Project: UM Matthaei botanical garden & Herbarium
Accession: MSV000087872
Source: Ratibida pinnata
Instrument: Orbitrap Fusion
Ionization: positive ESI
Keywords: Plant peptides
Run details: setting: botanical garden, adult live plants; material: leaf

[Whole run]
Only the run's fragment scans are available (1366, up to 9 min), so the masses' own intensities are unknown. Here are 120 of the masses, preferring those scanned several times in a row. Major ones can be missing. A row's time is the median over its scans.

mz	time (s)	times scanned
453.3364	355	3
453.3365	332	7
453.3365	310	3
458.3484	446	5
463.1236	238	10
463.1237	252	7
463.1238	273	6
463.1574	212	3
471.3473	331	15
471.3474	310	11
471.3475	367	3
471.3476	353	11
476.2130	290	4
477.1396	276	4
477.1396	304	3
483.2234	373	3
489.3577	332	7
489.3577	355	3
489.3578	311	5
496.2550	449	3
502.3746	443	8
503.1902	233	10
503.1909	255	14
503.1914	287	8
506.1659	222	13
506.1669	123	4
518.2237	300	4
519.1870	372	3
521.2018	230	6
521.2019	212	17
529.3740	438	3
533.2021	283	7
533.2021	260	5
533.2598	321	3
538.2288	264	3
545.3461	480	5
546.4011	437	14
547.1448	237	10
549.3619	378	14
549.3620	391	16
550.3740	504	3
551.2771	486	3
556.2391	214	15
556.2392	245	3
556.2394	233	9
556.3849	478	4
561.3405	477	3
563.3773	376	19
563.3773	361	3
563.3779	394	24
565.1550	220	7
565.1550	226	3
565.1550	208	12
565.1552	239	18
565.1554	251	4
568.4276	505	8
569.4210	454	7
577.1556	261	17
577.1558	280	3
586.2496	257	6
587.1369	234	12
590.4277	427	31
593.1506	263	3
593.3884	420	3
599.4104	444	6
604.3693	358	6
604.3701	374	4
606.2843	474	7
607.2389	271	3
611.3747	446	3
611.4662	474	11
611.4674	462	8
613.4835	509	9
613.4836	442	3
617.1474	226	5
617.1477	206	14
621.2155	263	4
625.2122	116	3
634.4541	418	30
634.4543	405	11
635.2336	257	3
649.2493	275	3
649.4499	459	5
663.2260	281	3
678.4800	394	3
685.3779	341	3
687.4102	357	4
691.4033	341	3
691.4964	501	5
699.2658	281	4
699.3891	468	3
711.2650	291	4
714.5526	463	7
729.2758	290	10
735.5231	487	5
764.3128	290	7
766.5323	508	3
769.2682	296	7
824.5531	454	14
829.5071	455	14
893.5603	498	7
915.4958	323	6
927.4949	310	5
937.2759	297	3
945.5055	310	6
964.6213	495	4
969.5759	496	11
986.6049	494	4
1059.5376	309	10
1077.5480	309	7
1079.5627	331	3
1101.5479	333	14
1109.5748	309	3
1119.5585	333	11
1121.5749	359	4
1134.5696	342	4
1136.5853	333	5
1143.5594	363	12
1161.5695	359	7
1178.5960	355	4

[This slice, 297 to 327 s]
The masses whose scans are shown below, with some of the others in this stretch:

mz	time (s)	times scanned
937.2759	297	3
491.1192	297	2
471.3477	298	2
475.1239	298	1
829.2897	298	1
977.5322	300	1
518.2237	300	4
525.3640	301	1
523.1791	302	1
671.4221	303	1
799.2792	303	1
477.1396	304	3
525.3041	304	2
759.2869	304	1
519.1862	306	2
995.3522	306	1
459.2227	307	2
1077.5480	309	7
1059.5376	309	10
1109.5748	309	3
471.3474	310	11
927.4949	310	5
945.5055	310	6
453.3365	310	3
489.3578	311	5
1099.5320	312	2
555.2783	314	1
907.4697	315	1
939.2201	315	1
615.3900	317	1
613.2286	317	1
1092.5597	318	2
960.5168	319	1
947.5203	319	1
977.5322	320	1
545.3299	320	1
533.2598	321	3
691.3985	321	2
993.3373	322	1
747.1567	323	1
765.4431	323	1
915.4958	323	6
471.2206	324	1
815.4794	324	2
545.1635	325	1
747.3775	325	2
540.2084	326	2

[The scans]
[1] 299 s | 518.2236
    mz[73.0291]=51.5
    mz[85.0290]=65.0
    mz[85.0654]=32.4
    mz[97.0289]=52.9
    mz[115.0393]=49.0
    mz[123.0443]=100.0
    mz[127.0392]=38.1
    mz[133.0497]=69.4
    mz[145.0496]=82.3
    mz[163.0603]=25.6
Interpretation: Ion C23H36NO12+, likely [M+NH4]+ of C23H32O12; structure open.
Peak formulas, by exact mass: m/z 163.0603 C6H11O5+; m/z 145.0496 C6H9O4+; m/z 133.0497 C5H9O4+; m/z 127.0392 C6H7O3+; m/z 123.0443 C7H7O2+; m/z 115.0393 C5H7O3+; m/z 97.0289 C5H5O2+; m/z 85.0654 C5H9O+; m/z 85.0290 C4H5O2+; m/z 73.0291 C3H5O2+

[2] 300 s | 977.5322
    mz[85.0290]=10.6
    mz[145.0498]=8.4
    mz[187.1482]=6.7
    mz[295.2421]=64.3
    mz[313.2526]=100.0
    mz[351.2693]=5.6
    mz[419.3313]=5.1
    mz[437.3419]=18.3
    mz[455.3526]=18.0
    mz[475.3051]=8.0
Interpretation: Composition C48H81O20+; not identified further. Likely class: Steroids and steroid derivatives.
Peak formulas, by exact mass: m/z 475.3051 C28H43O6+; m/z 455.3526 C30H47O3+; m/z 437.3419 C30H45O2+; m/z 419.3313 C30H43O+; m/z 351.2693 C25H35O+; m/z 313.2526 C22H33O+; m/z 295.2421 C22H31+; m/z 187.1482 C14H19+; m/z 145.0498 C6H9O4+; m/z 85.0290 C4H5O2+

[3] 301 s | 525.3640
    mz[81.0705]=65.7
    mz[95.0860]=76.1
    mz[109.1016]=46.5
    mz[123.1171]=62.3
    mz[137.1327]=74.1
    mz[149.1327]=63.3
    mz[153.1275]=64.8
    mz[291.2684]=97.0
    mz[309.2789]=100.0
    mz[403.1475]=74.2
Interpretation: Fragments with one fitting formula: 153.1275 C10H17O+, 149.1327 C11H17+, 137.1327 C10H17+, 123.1171 C9H15+, 109.1016 C8H13+, 95.0860 C7H11+, 81.0705 C6H9+.

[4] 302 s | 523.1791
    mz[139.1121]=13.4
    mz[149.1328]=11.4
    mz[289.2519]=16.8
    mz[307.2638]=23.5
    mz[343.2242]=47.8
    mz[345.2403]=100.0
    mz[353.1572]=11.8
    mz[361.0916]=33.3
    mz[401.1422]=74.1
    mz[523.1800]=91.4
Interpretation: Appears at about the same time as scan 1, and the two masses fit one molecule, C23H32O12, as [M+NH4]+ there and [M+Na]+ here. So this ion is probably C23H32NaO12+.

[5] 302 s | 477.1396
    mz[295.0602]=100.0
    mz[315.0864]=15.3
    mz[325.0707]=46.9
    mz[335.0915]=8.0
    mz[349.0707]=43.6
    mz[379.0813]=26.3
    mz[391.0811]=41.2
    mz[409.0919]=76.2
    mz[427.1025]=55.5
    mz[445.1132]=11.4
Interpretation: Composition C23H25O11+; not identified further.
Peak formulas, by exact mass: m/z 445.1132 C22H21O10+ (loss of CH4O); m/z 427.1025 C22H19O9+; m/z 409.0919 C22H17O8+; m/z 391.0811 C22H15O7+; m/z 379.0813 C21H15O7+; m/z 349.0707 C20H13O6+; m/z 335.0915 C20H15O5+; m/z 325.0707 C18H13O6+; m/z 315.0864 C17H15O6+; m/z 295.0602 C17H11O5+

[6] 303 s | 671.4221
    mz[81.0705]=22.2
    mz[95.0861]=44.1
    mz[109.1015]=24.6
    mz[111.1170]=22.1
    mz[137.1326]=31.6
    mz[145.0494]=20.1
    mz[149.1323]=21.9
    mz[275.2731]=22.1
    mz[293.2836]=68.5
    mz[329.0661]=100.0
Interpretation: Ion C32H63O14+, likely [M+H]+ of C32H62O14; structure open.
Peak formulas, by exact mass: m/z 293.2836 C20H37O+; m/z 275.2731 C20H35+; m/z 149.1323 C11H17+; m/z 145.0494 C6H9O4+; m/z 137.1326 C10H17+; m/z 111.1170 C8H15+; m/z 109.1015 C8H13+; m/z 95.0861 C7H11+; m/z 81.0705 C6H9+

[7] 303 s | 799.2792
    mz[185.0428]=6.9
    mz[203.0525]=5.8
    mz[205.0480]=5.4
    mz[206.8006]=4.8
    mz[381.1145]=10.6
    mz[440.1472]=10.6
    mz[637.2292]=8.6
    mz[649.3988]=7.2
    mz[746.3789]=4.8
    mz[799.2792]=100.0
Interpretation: Tentative composition C38H48NaO17+.

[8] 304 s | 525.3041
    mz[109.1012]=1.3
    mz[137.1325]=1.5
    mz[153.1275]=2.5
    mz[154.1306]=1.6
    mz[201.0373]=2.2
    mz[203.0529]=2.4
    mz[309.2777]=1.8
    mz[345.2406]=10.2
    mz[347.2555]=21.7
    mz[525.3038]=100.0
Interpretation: Ion C26H46NaO9+, likely [M+Na]+ of C26H46O9; structure open. A better scan would help confirm this.
Peak formulas, by exact mass: m/z 525.3038 C26H46NaO9+ (precursor); m/z 347.2555 C20H36NaO3+; m/z 345.2406 C20H34NaO3+; m/z 309.2777 C18H38NaO2+; m/z 203.0529 C6H12NaO6+; m/z 201.0373 C6H10NaO6+; m/z 153.1275 C10H17O+; m/z 137.1325 C10H17+; m/z 109.1012 C8H13+

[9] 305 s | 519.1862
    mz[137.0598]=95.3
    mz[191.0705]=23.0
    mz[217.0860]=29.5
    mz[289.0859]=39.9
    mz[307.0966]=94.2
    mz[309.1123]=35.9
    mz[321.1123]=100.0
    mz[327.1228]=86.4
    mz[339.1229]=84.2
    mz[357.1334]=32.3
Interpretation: Composition C26H31O11+; not identified further.
Peak formulas, by exact mass: m/z 357.1334 C20H21O6+; m/z 339.1229 C20H19O5+; m/z 327.1228 C19H19O5+; m/z 321.1123 C20H17O4+; m/z 309.1123 C19H17O4+; m/z 307.0966 C19H15O4+; m/z 217.0860 C13H13O3+; m/z 191.0705 C11H11O3+; m/z 137.0598 C8H9O2+

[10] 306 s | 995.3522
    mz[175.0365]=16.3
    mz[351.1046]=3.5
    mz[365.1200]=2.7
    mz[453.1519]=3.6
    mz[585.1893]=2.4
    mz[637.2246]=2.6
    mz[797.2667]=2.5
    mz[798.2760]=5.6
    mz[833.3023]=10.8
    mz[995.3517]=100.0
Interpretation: Ion C48H60NaO21+, likely [M+Na]+ of C48H60O21; structure open.
Structure candidates for C48H60O21 [M+Na]+, most likely first: COc1cc(C(O)C(CO)Oc2c(OC)cc(C3OCC4C(c5cc(OC)c(OC(CO)C(O)c6ccc(OC7OC(CO)C(O)C(O)C7O)c(OC)c6)c(OC)c5)OCC34)cc2OC)ccc1O (in silico) (0.08); COc1cc(C(O)C(CO)Oc2c(OC)cc(C3CC4OC(c5cc(OC)c(OC(CO)C(O)c6ccc(OC7OC(CO)C(O)C(O)C7O)c(OC)c6)c(OC)c5)CC4O3)cc2OC)ccc1O (in silico) (0.06); none of these (0.86)
Peak formulas, by exact mass: m/z 995.3517 C48H60NaO21+ (precursor); m/z 798.2760 C40H46O17+•; m/z 797.2667 C40H45O17+; m/z 637.2246 C32H38NaO12+; m/z 585.1893 C19H37O20+; m/z 453.1519 C23H26NaO8+; m/z 365.1200 C16H22NaO8+; m/z 351.1046 C15H20NaO8+; m/z 175.0365 C8H8NaO3+

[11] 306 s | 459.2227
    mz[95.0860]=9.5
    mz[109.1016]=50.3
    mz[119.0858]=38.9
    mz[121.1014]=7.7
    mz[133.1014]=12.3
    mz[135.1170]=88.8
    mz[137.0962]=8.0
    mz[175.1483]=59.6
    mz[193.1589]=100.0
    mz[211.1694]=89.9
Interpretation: Tentatively CC1=CC(=O)CC(C)(C)C1CCC(C)OC1OC(COC(=O)CC(=O)O)C(O)C(O)C1O or a related isomer (C22H34O10, [M+H]+). Likely class: Fatty Acyls.
Peak formulas, by exact mass: m/z 211.1694 C13H23O2+; m/z 193.1589 C13H21O+; m/z 175.1483 C13H19+; m/z 137.0962 C9H13O+; m/z 135.1170 C10H15+; m/z 133.1014 C10H13+; m/z 121.1014 C9H13+; m/z 119.0858 C9H11+; m/z 109.1016 C8H13+; m/z 95.0860 C7H11+

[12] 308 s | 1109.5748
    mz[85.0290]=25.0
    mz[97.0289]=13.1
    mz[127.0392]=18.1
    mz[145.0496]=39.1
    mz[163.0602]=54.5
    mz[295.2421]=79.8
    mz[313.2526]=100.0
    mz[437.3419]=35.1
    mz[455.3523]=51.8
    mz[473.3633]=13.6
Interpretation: Composition C53H89O24+; not identified further.
Peak formulas, by exact mass: m/z 473.3633 C30H49O4+; m/z 455.3523 C30H47O3+; m/z 437.3419 C30H45O2+; m/z 313.2526 C22H33O+; m/z 295.2421 C22H31+; m/z 163.0602 C6H11O5+; m/z 145.0496 C6H9O4+; m/z 127.0392 C6H7O3+; m/z 97.0289 C5H5O2+; m/z 85.0290 C4H5O2+

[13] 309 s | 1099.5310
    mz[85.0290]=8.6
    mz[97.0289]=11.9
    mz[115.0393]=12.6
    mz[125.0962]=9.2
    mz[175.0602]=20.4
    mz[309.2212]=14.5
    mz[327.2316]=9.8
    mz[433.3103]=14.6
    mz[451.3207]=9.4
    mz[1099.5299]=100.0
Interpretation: Ion C52H84NaO23+, likely [M+Na]+ of C52H84O23; structure open. Another ion of the same compound would help confirm this.
Peak formulas, by exact mass: m/z 1099.5299 C52H84NaO23+ (precursor); m/z 451.3207 C30H43O3+; m/z 433.3103 C30H41O2+; m/z 327.2316 C22H31O2+; m/z 309.2212 C22H29O+; m/z 175.0602 C7H11O5+; m/z 125.0962 C8H13O+; m/z 115.0393 C5H7O3+; m/z 97.0289 C5H5O2+; m/z 85.0290 C4H5O2+

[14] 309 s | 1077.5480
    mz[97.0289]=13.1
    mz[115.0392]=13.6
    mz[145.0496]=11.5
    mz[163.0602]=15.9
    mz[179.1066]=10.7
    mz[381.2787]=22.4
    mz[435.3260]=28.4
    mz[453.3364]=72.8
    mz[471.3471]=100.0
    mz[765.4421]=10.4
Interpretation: Elutes with scan 13, and the two masses fit one molecule, C52H84O23, as [M+Na]+ there and [M+H]+ here. So this ion is probably C52H85O23+.
Peak formulas, by exact mass: m/z 765.4421 C41H65O13+; m/z 471.3471 C30H47O4+; m/z 453.3364 C30H45O3+; m/z 435.3260 C30H43O2+; m/z 381.2787 C26H37O2+; m/z 179.1066 C11H15O2+; m/z 163.0602 C6H11O5+; m/z 145.0496 C6H9O4+; m/z 115.0392 C5H7O3+; m/z 97.0289 C5H5O2+

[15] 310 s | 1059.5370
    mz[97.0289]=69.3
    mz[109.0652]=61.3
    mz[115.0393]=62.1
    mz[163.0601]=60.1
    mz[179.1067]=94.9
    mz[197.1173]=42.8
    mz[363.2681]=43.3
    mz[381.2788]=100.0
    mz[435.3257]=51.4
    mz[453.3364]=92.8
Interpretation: Composition C52H83O22+; not identified further.
Peak formulas, by exact mass: m/z 453.3364 C30H45O3+; m/z 435.3257 C30H43O2+; m/z 381.2788 C26H37O2+; m/z 363.2681 C26H35O+; m/z 197.1173 C11H17O3+; m/z 179.1067 C11H15O2+; m/z 163.0601 C6H11O5+; m/z 115.0393 C5H7O3+; m/z 109.0652 C7H9O+; m/z 97.0289 C5H5O2+

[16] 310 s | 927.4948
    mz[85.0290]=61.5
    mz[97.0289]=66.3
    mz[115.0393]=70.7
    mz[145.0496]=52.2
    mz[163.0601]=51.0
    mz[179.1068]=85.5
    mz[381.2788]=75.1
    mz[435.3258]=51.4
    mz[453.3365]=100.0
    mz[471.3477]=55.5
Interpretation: Composition C47H75O18+; not identified further.
Peak formulas, by exact mass: m/z 471.3477 C30H47O4+; m/z 453.3365 C30H45O3+; m/z 435.3258 C30H43O2+; m/z 381.2788 C26H37O2+; m/z 179.1068 C11H15O2+; m/z 163.0601 C6H11O5+; m/z 145.0496 C6H9O4+; m/z 115.0393 C5H7O3+; m/z 97.0289 C5H5O2+; m/z 85.0290 C4H5O2+

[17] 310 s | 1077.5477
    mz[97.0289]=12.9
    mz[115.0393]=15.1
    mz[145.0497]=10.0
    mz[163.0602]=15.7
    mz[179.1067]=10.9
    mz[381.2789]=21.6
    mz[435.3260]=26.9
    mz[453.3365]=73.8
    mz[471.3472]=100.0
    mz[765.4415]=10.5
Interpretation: Comes out with scan 13, and the two masses fit one molecule, C52H84O23, as [M+Na]+ there and [M+H]+ here. So this ion is probably C52H85O23+.
Peak formulas, by exact mass: m/z 765.4415 C41H65O13+; m/z 471.3472 C30H47O4+; m/z 453.3365 C30H45O3+; m/z 435.3260 C30H43O2+; m/z 381.2789 C26H37O2+; m/z 179.1067 C11H15O2+; m/z 163.0602 C6H11O5+; m/z 145.0497 C6H9O4+; m/z 115.0393 C5H7O3+; m/z 97.0289 C5H5O2+

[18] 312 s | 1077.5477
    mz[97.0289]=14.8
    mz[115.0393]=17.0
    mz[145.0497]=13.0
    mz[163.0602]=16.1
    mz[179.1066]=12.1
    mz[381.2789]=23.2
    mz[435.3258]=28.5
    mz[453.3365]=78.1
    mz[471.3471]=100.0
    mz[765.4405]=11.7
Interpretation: Comes out with scan 13, and the two masses fit one molecule, C52H84O23, as [M+Na]+ there and [M+H]+ here. The ion is then C52H85O23+.
Peak formulas, by exact mass: m/z 765.4405 C41H65O13+; m/z 471.3471 C30H47O4+; m/z 453.3365 C30H45O3+; m/z 435.3258 C30H43O2+; m/z 381.2789 C26H37O2+; m/z 179.1066 C11H15O2+; m/z 163.0602 C6H11O5+; m/z 145.0497 C6H9O4+; m/z 115.0393 C5H7O3+; m/z 97.0289 C5H5O2+

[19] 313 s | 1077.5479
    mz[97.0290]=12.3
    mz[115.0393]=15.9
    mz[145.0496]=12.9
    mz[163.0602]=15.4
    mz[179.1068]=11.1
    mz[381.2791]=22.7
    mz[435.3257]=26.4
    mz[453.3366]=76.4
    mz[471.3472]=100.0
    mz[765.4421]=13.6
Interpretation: Comes out with scan 13, and together they fit one molecule, C52H84O23, as [M+Na]+ there and [M+H]+ here. So this ion is probably C52H85O23+.
Peak formulas, by exact mass: m/z 765.4421 C41H65O13+; m/z 471.3472 C30H47O4+; m/z 453.3366 C30H45O3+; m/z 435.3257 C30H43O2+; m/z 381.2791 C26H37O2+; m/z 179.1068 C11H15O2+; m/z 163.0602 C6H11O5+; m/z 145.0496 C6H9O4+; m/z 115.0393 C5H7O3+; m/z 97.0290 C5H5O2+

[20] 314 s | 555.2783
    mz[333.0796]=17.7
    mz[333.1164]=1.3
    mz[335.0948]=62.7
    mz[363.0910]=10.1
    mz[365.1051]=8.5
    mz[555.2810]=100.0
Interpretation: Ion C26H44NaO11+, likely [M+Na]+ of C26H44O11; structure open.
Peak formulas, by exact mass: m/z 555.2810 C26H44NaO11+ (precursor); m/z 365.1051 C12H22NaO11+; m/z 363.0910 C12H20NaO11+; m/z 335.0948 C11H20NaO10+; m/z 333.0796 C11H18NaO10+

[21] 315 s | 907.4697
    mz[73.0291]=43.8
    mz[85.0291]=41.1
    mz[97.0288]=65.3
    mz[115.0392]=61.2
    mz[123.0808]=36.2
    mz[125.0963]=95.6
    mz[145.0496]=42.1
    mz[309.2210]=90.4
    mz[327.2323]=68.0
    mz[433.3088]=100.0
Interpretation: Tentative composition C47H71O17+.
Peak formulas, by exact mass: m/z 327.2323 C22H31O2+; m/z 309.2210 C22H29O+; m/z 145.0496 C6H9O4+; m/z 125.0963 C8H13O+; m/z 123.0808 C8H11O+; m/z 115.0392 C5H7O3+; m/z 97.0288 C5H5O2+; m/z 85.0291 C4H5O2+; m/z 73.0291 C3H5O2+

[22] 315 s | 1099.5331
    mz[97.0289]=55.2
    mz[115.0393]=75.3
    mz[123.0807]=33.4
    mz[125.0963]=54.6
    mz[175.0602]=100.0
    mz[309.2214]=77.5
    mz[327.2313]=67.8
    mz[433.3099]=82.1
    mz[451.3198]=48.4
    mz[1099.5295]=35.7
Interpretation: Ion C52H84NaO23+, likely [M+Na]+ of C52H84O23; structure open. Another ion of the same compound would help confirm this.
Peak formulas, by exact mass: m/z 1099.5295 C52H84NaO23+ (precursor); m/z 433.3099 C30H41O2+; m/z 327.2313 C22H31O2+; m/z 309.2214 C22H29O+; m/z 175.0602 C7H11O5+; m/z 125.0963 C8H13O+; m/z 123.0807 C8H11O+; m/z 115.0393 C5H7O3+; m/z 97.0289 C5H5O2+

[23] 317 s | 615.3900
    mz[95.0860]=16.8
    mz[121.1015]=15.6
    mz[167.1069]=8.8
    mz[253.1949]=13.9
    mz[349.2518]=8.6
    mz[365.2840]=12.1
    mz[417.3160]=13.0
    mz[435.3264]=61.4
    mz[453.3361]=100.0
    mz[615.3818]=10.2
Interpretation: Composition C36H55O8+; not identified further.
Peak formulas, by exact mass: m/z 453.3361 C30H45O3+; m/z 435.3264 C30H43O2+; m/z 417.3160 C30H41O+; m/z 365.2840 C26H37O+; m/z 349.2518 C25H33O+; m/z 253.1949 C19H25+; m/z 167.1069 C10H15O2+; m/z 121.1015 C9H13+; m/z 95.0860 C7H11+

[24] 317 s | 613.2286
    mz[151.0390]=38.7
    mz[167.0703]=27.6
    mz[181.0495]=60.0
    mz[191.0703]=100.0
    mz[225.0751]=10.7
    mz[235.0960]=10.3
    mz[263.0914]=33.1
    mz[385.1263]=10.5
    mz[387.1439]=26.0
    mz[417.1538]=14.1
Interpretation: Ion C32H37O12+, likely [M+H]+ of C32H36O12; structure open.
Peak formulas, by exact mass: m/z 417.1538 C22H25O8+; m/z 387.1439 C21H23O7+; m/z 263.0914 C14H15O5+; m/z 235.0960 C13H15O4+; m/z 225.0751 C11H13O5+; m/z 191.0703 C11H11O3+; m/z 181.0495 C9H9O4+; m/z 167.0703 C9H11O3+; m/z 151.0390 C8H7O3+

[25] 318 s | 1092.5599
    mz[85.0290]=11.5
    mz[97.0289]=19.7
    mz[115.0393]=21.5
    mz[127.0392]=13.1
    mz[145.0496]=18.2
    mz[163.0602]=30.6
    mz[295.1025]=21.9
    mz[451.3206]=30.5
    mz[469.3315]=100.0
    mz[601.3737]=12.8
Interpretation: Ion C52H86NO23+, likely [M+NH4]+ of C52H82O23; structure open.
Structure candidates for C52H82O23 [M+NH4]+, most likely first: CC1(C=O)CCC23C(=O)OC4(CCC5C6(C)CCC(OC7OCC(OC8OC(CO)C(O)C(O)C8OC8OCC(O)C(O)C8O)C(O)C7OC7OC(CO)C(O)C(O)C7O)C(C)(C)C6CCC5(C)C4(C)CC2O)C3C1 (0.21); none of these (0.79)
Peak formulas, by exact mass: m/z 601.3737 C35H53O8+; m/z 469.3315 C30H45O4+; m/z 451.3206 C30H43O3+; m/z 295.1025 C11H19O9+; m/z 163.0602 C6H11O5+; m/z 145.0496 C6H9O4+; m/z 127.0392 C6H7O3+; m/z 115.0393 C5H7O3+; m/z 97.0289 C5H5O2+; m/z 85.0290 C4H5O2+

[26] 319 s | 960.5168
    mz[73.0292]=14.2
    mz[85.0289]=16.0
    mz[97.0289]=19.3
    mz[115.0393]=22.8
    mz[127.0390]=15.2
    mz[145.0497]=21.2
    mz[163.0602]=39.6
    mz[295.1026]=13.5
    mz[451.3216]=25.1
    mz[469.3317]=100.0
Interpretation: Ion C47H78NO19+, likely [M+NH4]+ of C47H74O19; structure open.
Peak formulas, by exact mass: m/z 469.3317 C30H45O4+; m/z 451.3216 C30H43O3+; m/z 295.1026 C11H19O9+; m/z 163.0602 C6H11O5+; m/z 145.0497 C6H9O4+; m/z 127.0390 C6H7O3+; m/z 115.0393 C5H7O3+; m/z 97.0289 C5H5O2+; m/z 85.0289 C4H5O2+; m/z 73.0292 C3H5O2+

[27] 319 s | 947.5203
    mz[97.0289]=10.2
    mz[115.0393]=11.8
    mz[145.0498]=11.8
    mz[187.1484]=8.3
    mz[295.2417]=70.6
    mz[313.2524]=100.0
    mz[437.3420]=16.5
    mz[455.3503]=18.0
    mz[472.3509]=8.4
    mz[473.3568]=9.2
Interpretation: Ion C47H79O19+, likely [M+H]+ of C47H78O19; structure open.
Peak formulas, by exact mass: m/z 437.3420 C30H45O2+; m/z 313.2524 C22H33O+; m/z 295.2417 C22H31+; m/z 187.1484 C14H19+; m/z 145.0498 C6H9O4+; m/z 115.0393 C5H7O3+; m/z 97.0289 C5H5O2+

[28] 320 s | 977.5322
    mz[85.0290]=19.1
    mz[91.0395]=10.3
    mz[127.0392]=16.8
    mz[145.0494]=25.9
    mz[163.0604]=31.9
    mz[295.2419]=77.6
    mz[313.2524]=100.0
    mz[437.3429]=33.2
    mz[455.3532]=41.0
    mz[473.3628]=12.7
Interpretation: Composition C48H81O20+; not identified further. Likely class: Steroids and steroid derivatives.
Peak formulas, by exact mass: m/z 473.3628 C30H49O4+; m/z 455.3532 C30H47O3+; m/z 437.3429 C30H45O2+; m/z 313.2524 C22H33O+; m/z 295.2419 C22H31+; m/z 163.0604 C6H11O5+; m/z 145.0494 C6H9O4+; m/z 127.0392 C6H7O3+; m/z 91.0395 C3H7O3+; m/z 85.0290 C4H5O2+

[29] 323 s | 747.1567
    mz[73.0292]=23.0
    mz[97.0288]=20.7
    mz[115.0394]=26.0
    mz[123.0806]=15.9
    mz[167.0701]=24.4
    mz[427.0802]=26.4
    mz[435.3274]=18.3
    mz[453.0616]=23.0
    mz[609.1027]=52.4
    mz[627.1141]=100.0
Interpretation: Tentative composition C37H31O17+.
Peak formulas, by exact mass: m/z 627.1141 C33H23O13+; m/z 609.1027 C33H21O12+; m/z 427.0802 C25H15O7+; m/z 167.0701 C9H11O3+; m/z 123.0806 C8H11O+; m/z 115.0394 C5H7O3+; m/z 97.0288 C5H5O2+; m/z 73.0292 C3H5O2+

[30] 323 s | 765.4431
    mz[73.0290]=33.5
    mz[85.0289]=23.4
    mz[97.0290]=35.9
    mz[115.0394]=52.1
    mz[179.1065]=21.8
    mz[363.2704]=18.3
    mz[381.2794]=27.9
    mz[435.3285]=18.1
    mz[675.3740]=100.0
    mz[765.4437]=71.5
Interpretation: Tentative composition C41H65O13+.
Peak formulas, by exact mass: m/z 765.4437 C41H65O13+ (precursor); m/z 675.3740 C37H55O11+ (loss of C4H10O2); m/z 381.2794 C26H37O2+; m/z 179.1065 C11H15O2+; m/z 115.0394 C5H7O3+; m/z 97.0290 C5H5O2+; m/z 85.0289 C4H5O2+; m/z 73.0290 C3H5O2+

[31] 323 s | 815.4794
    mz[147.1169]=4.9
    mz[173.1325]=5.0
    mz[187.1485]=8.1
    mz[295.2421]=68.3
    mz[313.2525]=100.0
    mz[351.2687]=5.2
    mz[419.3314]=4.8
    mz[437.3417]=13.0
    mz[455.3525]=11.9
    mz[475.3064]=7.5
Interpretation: Ion C42H71O15+, likely [M+H]+ of C42H70O15; structure open.
Peak formulas, by exact mass: m/z 475.3064 C28H43O6+; m/z 455.3525 C30H47O3+; m/z 437.3417 C30H45O2+; m/z 419.3314 C30H43O+; m/z 351.2687 C25H35O+; m/z 313.2525 C22H33O+; m/z 295.2421 C22H31+; m/z 187.1485 C14H19+; m/z 173.1325 C13H17+; m/z 147.1169 C11H15+

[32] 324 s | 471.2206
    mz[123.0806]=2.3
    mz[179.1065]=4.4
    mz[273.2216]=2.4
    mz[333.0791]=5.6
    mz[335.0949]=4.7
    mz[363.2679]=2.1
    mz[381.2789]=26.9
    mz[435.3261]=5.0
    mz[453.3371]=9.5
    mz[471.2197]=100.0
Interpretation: Tentative composition C21H36NaO10+. A better scan would help confirm this.

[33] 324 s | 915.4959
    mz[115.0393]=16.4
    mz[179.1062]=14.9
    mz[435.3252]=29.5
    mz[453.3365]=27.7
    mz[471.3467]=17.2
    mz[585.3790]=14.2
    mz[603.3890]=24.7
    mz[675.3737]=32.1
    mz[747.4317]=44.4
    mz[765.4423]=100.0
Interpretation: Composition C46H75O18+; not identified further.
Peak formulas, by exact mass: m/z 765.4423 C41H65O13+; m/z 747.4317 C41H63O12+; m/z 675.3737 C37H55O11+; m/z 603.3890 C35H55O8+; m/z 585.3790 C35H53O7+; m/z 471.3467 C30H47O4+; m/z 453.3365 C30H45O3+; m/z 435.3252 C30H43O2+; m/z 179.1062 C11H15O2+; m/z 115.0393 C5H7O3+

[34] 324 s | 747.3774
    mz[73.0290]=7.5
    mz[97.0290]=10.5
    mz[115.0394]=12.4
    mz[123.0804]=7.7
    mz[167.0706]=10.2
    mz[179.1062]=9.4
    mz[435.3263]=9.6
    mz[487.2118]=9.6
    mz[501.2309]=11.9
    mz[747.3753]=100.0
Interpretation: Fragments with one fitting formula: 167.0706 C9H11O3+, 123.0804 C8H11O+, 115.0394 C5H7O3+, 97.0290 C5H5O2+, 73.0290 C3H5O2+.

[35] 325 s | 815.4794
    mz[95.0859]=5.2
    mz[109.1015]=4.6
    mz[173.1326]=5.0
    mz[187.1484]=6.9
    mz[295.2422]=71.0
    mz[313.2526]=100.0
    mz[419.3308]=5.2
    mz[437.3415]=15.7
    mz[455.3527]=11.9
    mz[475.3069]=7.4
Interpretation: Ion C42H71O15+, likely [M+H]+ of C42H70O15; structure open.
Peak formulas, by exact mass: m/z 475.3069 C28H43O6+; m/z 455.3527 C30H47O3+; m/z 437.3415 C30H45O2+; m/z 419.3308 C30H43O+; m/z 313.2526 C22H33O+; m/z 295.2422 C22H31+; m/z 187.1484 C14H19+; m/z 173.1326 C13H17+; m/z 109.1015 C8H13+; m/z 95.0859 C7H11+

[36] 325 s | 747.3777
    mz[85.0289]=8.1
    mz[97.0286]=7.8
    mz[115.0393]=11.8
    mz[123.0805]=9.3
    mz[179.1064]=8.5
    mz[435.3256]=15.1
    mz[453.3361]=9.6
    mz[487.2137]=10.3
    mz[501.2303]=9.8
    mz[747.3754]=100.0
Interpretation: Fragments with one fitting formula: 123.0805 C8H11O+, 115.0393 C5H7O3+, 97.0286 C5H5O2+, 85.0289 C4H5O2+.

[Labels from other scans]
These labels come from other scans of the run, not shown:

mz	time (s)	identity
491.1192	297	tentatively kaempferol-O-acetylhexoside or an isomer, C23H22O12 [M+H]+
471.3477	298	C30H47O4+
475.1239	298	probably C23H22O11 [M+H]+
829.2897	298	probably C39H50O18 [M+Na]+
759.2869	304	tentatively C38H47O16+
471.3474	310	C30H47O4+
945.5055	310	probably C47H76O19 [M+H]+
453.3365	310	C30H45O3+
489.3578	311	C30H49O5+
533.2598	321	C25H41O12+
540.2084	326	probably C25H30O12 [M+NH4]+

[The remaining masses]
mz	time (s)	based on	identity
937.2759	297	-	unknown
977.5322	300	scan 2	C48H81O20+
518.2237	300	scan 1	probably C23H32O12 [M+NH4]+
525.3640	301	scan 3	unknown
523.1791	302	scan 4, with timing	probably [M+Na]+ of the molecule that gives 518.2237 (C23H32O12)
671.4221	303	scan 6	probably C32H62O14 [M+H]+
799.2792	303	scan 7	tentatively C38H48NaO17+
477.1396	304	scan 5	C23H25O11+
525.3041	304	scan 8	probably C26H46O9 [M+Na]+
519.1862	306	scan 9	C26H31O11+
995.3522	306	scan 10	probably C48H60O21 [M+Na]+
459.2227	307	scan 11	tentatively CC1=CC(=O)CC(C)(C)C1CCC(C)OC1OC(COC(=O)CC(=O)O)C(O)C(O)C1O or an isomer, C22H34O10 [M+H]+
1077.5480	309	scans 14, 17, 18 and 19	probably C52H84O23 [M+H]+
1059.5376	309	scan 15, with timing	probably [M+H-H2O]+ of the molecule that gives 1077.5480 (C52H84O23)
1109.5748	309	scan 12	C53H89O24+
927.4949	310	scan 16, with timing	probably [M+H-H2O]+ of the molecule that gives 945.5055 (C47H76O19)
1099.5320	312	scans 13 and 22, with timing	probably [M+Na]+ of the molecule that gives 1077.5480 (C52H84O23)
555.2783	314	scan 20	probably C26H44O11 [M+Na]+
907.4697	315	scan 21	tentatively C47H71O17+
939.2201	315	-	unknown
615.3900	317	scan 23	C36H55O8+
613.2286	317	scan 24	probably C32H36O12 [M+H]+
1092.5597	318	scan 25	probably C52H82O23 [M+NH4]+
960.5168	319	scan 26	probably C47H74O19 [M+NH4]+
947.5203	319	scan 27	probably C47H78O19 [M+H]+
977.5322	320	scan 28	C48H81O20+
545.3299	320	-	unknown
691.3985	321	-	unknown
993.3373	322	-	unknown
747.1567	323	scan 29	tentatively C37H31O17+
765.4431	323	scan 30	tentatively C41H65O13+
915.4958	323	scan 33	C46H75O18+
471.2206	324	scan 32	tentatively C21H36NaO10+
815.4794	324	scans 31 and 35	probably C42H70O15 [M+H]+
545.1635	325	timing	probably [M+Na]+ of the molecule that gives 540.2084 (C25H30O12)
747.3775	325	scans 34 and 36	unknown

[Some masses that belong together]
- At 300 s, 2 masses probably come from one molecule, C23H32O12: 518.2237 [M+NH4]+ and 523.1791 [M+Na]+.
- At 309 s, 3 masses probably come from one molecule, C52H84O23: 1077.5480 [M+H]+, 1099.5320 [M+Na]+ and 1059.5376 [M+H-H2O]+.
- At 310 s, 2 masses probably come from one molecule, C47H76O19: 945.5055 [M+H]+ and 927.4949 [M+H-H2O]+.
- At 326 s, 2 masses probably come from one molecule, C25H30O12: 540.2084 [M+NH4]+ and 545.1635 [M+Na]+.